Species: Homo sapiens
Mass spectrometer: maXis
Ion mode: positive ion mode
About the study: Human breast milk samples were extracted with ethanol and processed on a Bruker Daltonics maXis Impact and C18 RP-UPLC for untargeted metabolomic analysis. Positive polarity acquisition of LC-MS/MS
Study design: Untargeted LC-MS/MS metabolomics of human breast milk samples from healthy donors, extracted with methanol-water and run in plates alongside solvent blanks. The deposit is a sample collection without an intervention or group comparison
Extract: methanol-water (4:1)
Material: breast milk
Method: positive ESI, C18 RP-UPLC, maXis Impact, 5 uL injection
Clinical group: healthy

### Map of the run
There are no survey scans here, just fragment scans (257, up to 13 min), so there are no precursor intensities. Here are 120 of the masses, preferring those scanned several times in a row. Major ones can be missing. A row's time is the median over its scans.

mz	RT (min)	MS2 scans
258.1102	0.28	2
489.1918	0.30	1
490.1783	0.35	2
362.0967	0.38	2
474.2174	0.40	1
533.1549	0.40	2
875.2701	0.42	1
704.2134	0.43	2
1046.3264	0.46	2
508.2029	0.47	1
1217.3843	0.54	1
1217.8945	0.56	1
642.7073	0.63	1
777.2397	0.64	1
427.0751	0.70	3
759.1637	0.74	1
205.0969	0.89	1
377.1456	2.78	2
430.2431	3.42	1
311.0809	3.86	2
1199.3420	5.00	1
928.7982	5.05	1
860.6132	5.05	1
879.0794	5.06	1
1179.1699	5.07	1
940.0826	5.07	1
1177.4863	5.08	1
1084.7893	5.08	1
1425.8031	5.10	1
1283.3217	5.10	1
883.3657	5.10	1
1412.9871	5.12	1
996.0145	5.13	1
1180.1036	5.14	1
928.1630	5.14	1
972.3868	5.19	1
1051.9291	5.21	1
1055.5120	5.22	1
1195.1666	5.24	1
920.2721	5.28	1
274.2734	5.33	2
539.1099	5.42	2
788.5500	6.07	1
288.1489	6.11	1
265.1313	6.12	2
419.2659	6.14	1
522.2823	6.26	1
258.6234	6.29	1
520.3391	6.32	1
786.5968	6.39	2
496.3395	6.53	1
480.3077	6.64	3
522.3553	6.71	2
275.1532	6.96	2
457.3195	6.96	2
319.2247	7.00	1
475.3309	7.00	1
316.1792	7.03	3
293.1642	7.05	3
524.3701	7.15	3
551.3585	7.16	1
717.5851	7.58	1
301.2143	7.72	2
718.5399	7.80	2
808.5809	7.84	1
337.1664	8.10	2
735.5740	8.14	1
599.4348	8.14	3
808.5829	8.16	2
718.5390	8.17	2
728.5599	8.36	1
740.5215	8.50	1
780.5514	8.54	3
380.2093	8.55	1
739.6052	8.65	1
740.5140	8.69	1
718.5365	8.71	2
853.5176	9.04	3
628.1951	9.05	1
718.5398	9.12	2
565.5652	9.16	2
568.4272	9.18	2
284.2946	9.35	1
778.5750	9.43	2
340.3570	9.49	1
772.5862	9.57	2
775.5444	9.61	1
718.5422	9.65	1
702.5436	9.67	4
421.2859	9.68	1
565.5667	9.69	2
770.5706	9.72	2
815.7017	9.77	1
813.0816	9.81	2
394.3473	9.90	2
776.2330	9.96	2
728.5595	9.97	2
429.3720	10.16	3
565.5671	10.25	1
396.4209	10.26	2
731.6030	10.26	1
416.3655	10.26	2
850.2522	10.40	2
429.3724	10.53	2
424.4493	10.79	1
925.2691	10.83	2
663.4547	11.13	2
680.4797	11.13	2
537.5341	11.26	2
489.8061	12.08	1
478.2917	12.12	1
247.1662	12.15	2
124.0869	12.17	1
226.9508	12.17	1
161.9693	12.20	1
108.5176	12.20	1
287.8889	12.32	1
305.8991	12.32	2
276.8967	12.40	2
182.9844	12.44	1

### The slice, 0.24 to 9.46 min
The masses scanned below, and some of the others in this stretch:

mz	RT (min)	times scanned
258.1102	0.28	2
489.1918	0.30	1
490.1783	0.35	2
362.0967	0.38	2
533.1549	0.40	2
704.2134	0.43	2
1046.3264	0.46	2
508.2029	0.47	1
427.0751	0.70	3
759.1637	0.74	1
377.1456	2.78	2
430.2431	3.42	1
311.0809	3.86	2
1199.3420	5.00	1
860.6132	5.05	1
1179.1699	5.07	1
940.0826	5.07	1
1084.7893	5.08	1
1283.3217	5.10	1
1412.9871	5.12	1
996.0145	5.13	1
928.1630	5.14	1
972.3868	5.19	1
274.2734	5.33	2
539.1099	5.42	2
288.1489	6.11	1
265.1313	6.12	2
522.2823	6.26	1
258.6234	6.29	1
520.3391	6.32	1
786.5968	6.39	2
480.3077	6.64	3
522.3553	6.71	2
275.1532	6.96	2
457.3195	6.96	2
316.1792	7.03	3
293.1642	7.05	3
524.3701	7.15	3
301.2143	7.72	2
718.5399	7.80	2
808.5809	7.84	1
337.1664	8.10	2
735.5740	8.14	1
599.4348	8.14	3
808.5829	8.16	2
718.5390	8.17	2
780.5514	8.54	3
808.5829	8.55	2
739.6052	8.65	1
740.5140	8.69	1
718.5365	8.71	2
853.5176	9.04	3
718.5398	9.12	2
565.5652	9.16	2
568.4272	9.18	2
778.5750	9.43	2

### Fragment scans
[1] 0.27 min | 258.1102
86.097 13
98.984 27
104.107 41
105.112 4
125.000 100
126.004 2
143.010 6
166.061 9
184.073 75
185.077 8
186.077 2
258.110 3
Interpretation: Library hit: Glycero-3-phosphocholine; C8H20NO6P; [M+H]+; C[N+](C)(C)CCOP(=O)([O-])OCC(O)CO.

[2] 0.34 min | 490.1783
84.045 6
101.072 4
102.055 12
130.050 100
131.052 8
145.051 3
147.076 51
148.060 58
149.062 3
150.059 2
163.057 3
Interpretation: Probably not a sample metabolite as such: magnesium adduct ion, MgC17H30N4O11+.

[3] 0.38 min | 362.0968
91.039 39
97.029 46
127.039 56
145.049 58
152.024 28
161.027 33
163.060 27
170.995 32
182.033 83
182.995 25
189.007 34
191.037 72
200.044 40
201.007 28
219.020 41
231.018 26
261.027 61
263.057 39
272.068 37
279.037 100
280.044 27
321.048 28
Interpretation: Neutral losses: C6H10O5 to 200.044, C6H12O6 to 182.033. Small ions: 127.039 C6H7O3+, 91.039 C3H7O3+.

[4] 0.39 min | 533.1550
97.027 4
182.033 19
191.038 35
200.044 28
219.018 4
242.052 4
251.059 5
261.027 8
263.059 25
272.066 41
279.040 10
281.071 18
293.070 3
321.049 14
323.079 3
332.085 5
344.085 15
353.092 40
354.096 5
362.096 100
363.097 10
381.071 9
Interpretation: Formula candidates: C20H29N4O11S+ 0.14. Neutral losses: C6H12O6 to 353.092.

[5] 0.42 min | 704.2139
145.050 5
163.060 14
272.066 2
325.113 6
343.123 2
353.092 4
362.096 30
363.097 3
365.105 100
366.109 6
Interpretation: The ion is best explained as C21H43N3O21P+.

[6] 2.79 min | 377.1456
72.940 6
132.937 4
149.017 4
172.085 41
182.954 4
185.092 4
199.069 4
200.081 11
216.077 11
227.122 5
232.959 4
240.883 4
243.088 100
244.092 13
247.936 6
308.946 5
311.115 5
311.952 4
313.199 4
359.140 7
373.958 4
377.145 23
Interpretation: Tentatively Riboflavin, Cc1cc2nc3c(=O)[nH]c(=O)nc-3n(CC(O)C(O)C(O)CO)c2cc1C (C17H20N4O6, [M+H]+). Likely class: Pteridines and derivatives. This scan alone may not settle the call.
Ranked candidates for C17H20N4O6 [M+H]+:
Riboflavin, Cc1cc2nc3c(=O)[nH]c(=O)nc-3n(CC(O)C(O)C(O)CO)c2cc1C 0.54
Cc1ccc2c(nc3c(=O)[nH]c(=O)nc-3n2CC(O)C(O)C(O)CO)c1C 0.05
none of these 0.41

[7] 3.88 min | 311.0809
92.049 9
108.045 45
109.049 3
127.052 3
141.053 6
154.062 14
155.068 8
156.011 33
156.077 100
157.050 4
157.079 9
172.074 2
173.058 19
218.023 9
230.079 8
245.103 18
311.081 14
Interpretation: [M+H]+ of C12H14N4O4S, probably Sulfadimethoxine, COc1cc(NS(=O)(=O)c2ccc(N)cc2)nc(OC)n1.
Ranked candidates for C12H14N4O4S [M+H]+:
Sulfadimethoxine, COc1cc(NS(=O)(=O)c2ccc(N)cc2)nc(OC)n1 0.78
sulphamoprine, COc1cc(OC)nc(NS(=O)(=O)c2ccc(N)cc2)n1 0.09
Sulfadoxine, COc1ncnc(NS(=O)(=O)c2ccc(N)cc2)c1OC 0.05
none of these 0.08

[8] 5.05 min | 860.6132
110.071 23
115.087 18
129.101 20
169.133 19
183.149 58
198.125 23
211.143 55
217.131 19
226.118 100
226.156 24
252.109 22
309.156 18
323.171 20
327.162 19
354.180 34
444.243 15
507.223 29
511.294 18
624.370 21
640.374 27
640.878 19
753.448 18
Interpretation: Small ions: 115.087 C5H11N2O+, 110.071 C5H8N3+. Possible markers: 110.071 (histidine immonium).

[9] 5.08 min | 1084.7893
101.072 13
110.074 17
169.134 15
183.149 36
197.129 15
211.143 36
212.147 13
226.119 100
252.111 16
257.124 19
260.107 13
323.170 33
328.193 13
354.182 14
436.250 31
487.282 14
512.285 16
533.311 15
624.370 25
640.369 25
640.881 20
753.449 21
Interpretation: Small ions: 169.134 C9H17N2O+, 101.072 C4H9N2O+.

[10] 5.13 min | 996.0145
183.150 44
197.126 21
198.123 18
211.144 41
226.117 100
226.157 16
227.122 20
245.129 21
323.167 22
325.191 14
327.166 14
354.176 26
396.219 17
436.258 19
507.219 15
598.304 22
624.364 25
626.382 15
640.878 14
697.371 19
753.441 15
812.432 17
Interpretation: Unknown.

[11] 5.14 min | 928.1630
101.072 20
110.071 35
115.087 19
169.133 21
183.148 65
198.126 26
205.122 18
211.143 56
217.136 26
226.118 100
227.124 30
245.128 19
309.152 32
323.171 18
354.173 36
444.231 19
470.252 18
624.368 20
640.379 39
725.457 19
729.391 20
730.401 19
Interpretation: Small ions: 115.087 C5H11N2O+, 110.071 C5H8N3+. Possible markers: 110.071 (histidine immonium).

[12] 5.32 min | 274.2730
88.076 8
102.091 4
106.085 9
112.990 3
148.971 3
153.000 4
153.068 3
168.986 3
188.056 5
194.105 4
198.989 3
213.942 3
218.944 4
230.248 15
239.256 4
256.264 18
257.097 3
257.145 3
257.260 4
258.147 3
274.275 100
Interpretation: [M+H]+ of C16H35NO2; a weak lead is Lauryldiethanolamine, CCCCCCCCCCCCN(CCO)CCO or something close to it.

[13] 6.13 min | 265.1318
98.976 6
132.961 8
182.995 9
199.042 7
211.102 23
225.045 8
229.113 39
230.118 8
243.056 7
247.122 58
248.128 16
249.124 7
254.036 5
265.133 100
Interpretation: Best ion formula, uncertain: C17H17N2O+. This scan alone may not settle the call.

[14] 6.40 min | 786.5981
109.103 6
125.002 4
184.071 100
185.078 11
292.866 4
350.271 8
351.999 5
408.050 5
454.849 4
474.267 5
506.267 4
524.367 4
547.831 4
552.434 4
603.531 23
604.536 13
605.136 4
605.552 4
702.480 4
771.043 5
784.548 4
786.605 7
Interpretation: Composition C44H85NO8P+; not identified further.

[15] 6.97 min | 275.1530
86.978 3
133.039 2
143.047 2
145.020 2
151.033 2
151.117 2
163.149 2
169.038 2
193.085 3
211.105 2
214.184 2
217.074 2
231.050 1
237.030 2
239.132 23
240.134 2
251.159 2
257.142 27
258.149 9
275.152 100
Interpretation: Neutral losses: H2O to 257.142, 2 H2O to 239.132.

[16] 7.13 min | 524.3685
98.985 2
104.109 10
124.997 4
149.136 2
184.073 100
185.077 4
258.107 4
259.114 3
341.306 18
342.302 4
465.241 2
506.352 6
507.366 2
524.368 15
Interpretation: Composition C26H55NO7P+; not identified further. This scan alone may not settle the call.

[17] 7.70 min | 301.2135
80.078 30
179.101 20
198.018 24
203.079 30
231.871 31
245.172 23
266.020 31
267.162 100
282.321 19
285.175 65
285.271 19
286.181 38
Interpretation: Best ion formula, uncertain: C18H30NaO2+. This scan alone may not settle the call. Much of the strong signal is not assigned to this ion.

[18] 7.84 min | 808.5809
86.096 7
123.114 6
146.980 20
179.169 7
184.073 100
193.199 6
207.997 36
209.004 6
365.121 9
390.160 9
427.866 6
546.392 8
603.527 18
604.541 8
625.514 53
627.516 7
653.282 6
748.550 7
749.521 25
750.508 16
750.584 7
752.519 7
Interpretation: Best ion formula, uncertain: C44H84NNaO8P+.

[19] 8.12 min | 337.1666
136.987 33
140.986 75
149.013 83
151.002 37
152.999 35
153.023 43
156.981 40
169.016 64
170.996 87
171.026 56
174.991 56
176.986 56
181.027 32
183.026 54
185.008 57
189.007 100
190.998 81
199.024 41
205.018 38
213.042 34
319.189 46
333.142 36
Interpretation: Likely metal adduct ion. This scan alone may not settle the call.

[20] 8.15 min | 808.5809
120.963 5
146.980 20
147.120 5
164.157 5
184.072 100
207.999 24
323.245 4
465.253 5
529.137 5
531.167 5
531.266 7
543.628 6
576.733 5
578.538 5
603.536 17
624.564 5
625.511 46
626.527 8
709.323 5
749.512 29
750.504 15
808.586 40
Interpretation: Best ion formula, uncertain: C44H84NNaO8P+.

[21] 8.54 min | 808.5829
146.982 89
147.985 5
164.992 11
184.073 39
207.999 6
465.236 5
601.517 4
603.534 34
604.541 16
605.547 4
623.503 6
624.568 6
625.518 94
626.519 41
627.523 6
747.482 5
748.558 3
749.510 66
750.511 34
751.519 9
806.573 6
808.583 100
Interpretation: Composition C44H84NNaO8P+; not identified further.

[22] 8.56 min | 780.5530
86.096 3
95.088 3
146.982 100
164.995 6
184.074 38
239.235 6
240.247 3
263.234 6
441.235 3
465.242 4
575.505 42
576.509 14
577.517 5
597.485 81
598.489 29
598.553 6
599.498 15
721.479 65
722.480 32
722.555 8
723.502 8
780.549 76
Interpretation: Tentatively the lipid PC 34:2 (C42H80NO8P, [M+Na]+).

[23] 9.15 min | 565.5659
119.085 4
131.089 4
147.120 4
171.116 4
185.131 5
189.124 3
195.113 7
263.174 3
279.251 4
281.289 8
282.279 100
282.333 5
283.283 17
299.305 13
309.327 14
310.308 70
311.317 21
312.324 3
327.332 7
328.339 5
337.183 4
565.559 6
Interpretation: [M+H]+ of C36H72N2O2; a weak lead is N-[2-(hexadecanoylamino)ethyl]octadecanamide, CCCCCCCCCCCCCCCCCC(=O)NCCNC(=O)CCCCCCCCCCCCCCC or something close to it. This scan alone may not settle the call.

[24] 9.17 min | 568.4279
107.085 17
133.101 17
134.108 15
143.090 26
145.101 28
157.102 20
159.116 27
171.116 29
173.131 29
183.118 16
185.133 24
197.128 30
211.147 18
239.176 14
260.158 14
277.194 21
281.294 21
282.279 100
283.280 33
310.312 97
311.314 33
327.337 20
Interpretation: Small ions: 171.116 C13H15+, 157.102 C12H13+, 145.101 C11H13+, 133.101 C10H13+, 107.085 C8H11+.

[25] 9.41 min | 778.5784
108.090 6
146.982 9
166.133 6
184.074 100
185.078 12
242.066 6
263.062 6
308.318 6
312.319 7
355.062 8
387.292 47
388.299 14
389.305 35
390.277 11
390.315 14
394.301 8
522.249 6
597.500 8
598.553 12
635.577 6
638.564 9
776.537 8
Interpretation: Best ion formula, uncertain: C45H81NO7P+. This scan alone may not settle the call.

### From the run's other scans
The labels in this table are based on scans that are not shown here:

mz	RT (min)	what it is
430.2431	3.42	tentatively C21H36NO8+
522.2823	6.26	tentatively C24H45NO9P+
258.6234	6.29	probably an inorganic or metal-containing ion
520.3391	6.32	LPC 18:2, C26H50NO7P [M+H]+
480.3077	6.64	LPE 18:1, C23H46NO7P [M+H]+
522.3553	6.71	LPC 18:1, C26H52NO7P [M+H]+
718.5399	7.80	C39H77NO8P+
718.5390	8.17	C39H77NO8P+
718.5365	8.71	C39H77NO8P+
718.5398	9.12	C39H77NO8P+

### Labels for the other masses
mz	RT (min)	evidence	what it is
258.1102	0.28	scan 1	putatively Glycero-3-phosphocholine, C8H20NO6P [M+H]+
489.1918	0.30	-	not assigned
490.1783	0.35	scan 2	probably a magnesium adduct ion
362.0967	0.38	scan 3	not assigned
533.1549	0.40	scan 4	not assigned
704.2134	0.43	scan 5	C21H43N3O21P+
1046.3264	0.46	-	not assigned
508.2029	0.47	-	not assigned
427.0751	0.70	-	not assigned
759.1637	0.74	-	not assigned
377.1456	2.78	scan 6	tentatively Riboflavin, C17H20N4O6 [M+H]+
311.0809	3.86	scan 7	likely Sulfadimethoxine, C12H14N4O4S [M+H]+, often an added standard
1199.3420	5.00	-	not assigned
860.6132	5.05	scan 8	not assigned
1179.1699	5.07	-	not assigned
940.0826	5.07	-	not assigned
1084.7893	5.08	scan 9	not assigned
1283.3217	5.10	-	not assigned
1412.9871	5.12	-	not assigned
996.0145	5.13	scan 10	not assigned
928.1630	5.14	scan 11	not assigned
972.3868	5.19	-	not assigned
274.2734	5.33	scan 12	tentatively Lauryldiethanolamine or an isomer, C16H35NO2 [M+H]+, usually a lab contaminant
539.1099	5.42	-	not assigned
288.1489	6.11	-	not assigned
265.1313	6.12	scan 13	tentatively C17H17N2O+
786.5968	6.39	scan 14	probably C44H85NO8P+
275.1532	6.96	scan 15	not assigned
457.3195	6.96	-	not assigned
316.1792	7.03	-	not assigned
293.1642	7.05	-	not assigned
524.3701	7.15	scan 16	probably C26H55NO7P+
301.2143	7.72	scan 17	tentatively C18H30NaO2+ (the spectrum may be mixed)
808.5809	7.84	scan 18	tentatively C44H84NNaO8P+
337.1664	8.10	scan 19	probably a metal adduct ion
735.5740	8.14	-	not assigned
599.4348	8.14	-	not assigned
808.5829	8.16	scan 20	tentatively C44H84NNaO8P+
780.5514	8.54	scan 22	tentatively PC 34:2, C42H80NO8P [M+Na]+
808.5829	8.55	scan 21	C44H84NNaO8P+
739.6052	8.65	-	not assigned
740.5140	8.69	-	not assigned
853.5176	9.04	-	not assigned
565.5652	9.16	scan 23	tentatively N-[2-(hexadecanoylamino)ethyl]octadecanamide or an isomer, C36H72N2O2 [M+H]+, usually a lab contaminant
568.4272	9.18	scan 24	not assigned
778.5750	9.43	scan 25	tentatively C45H81NO7P+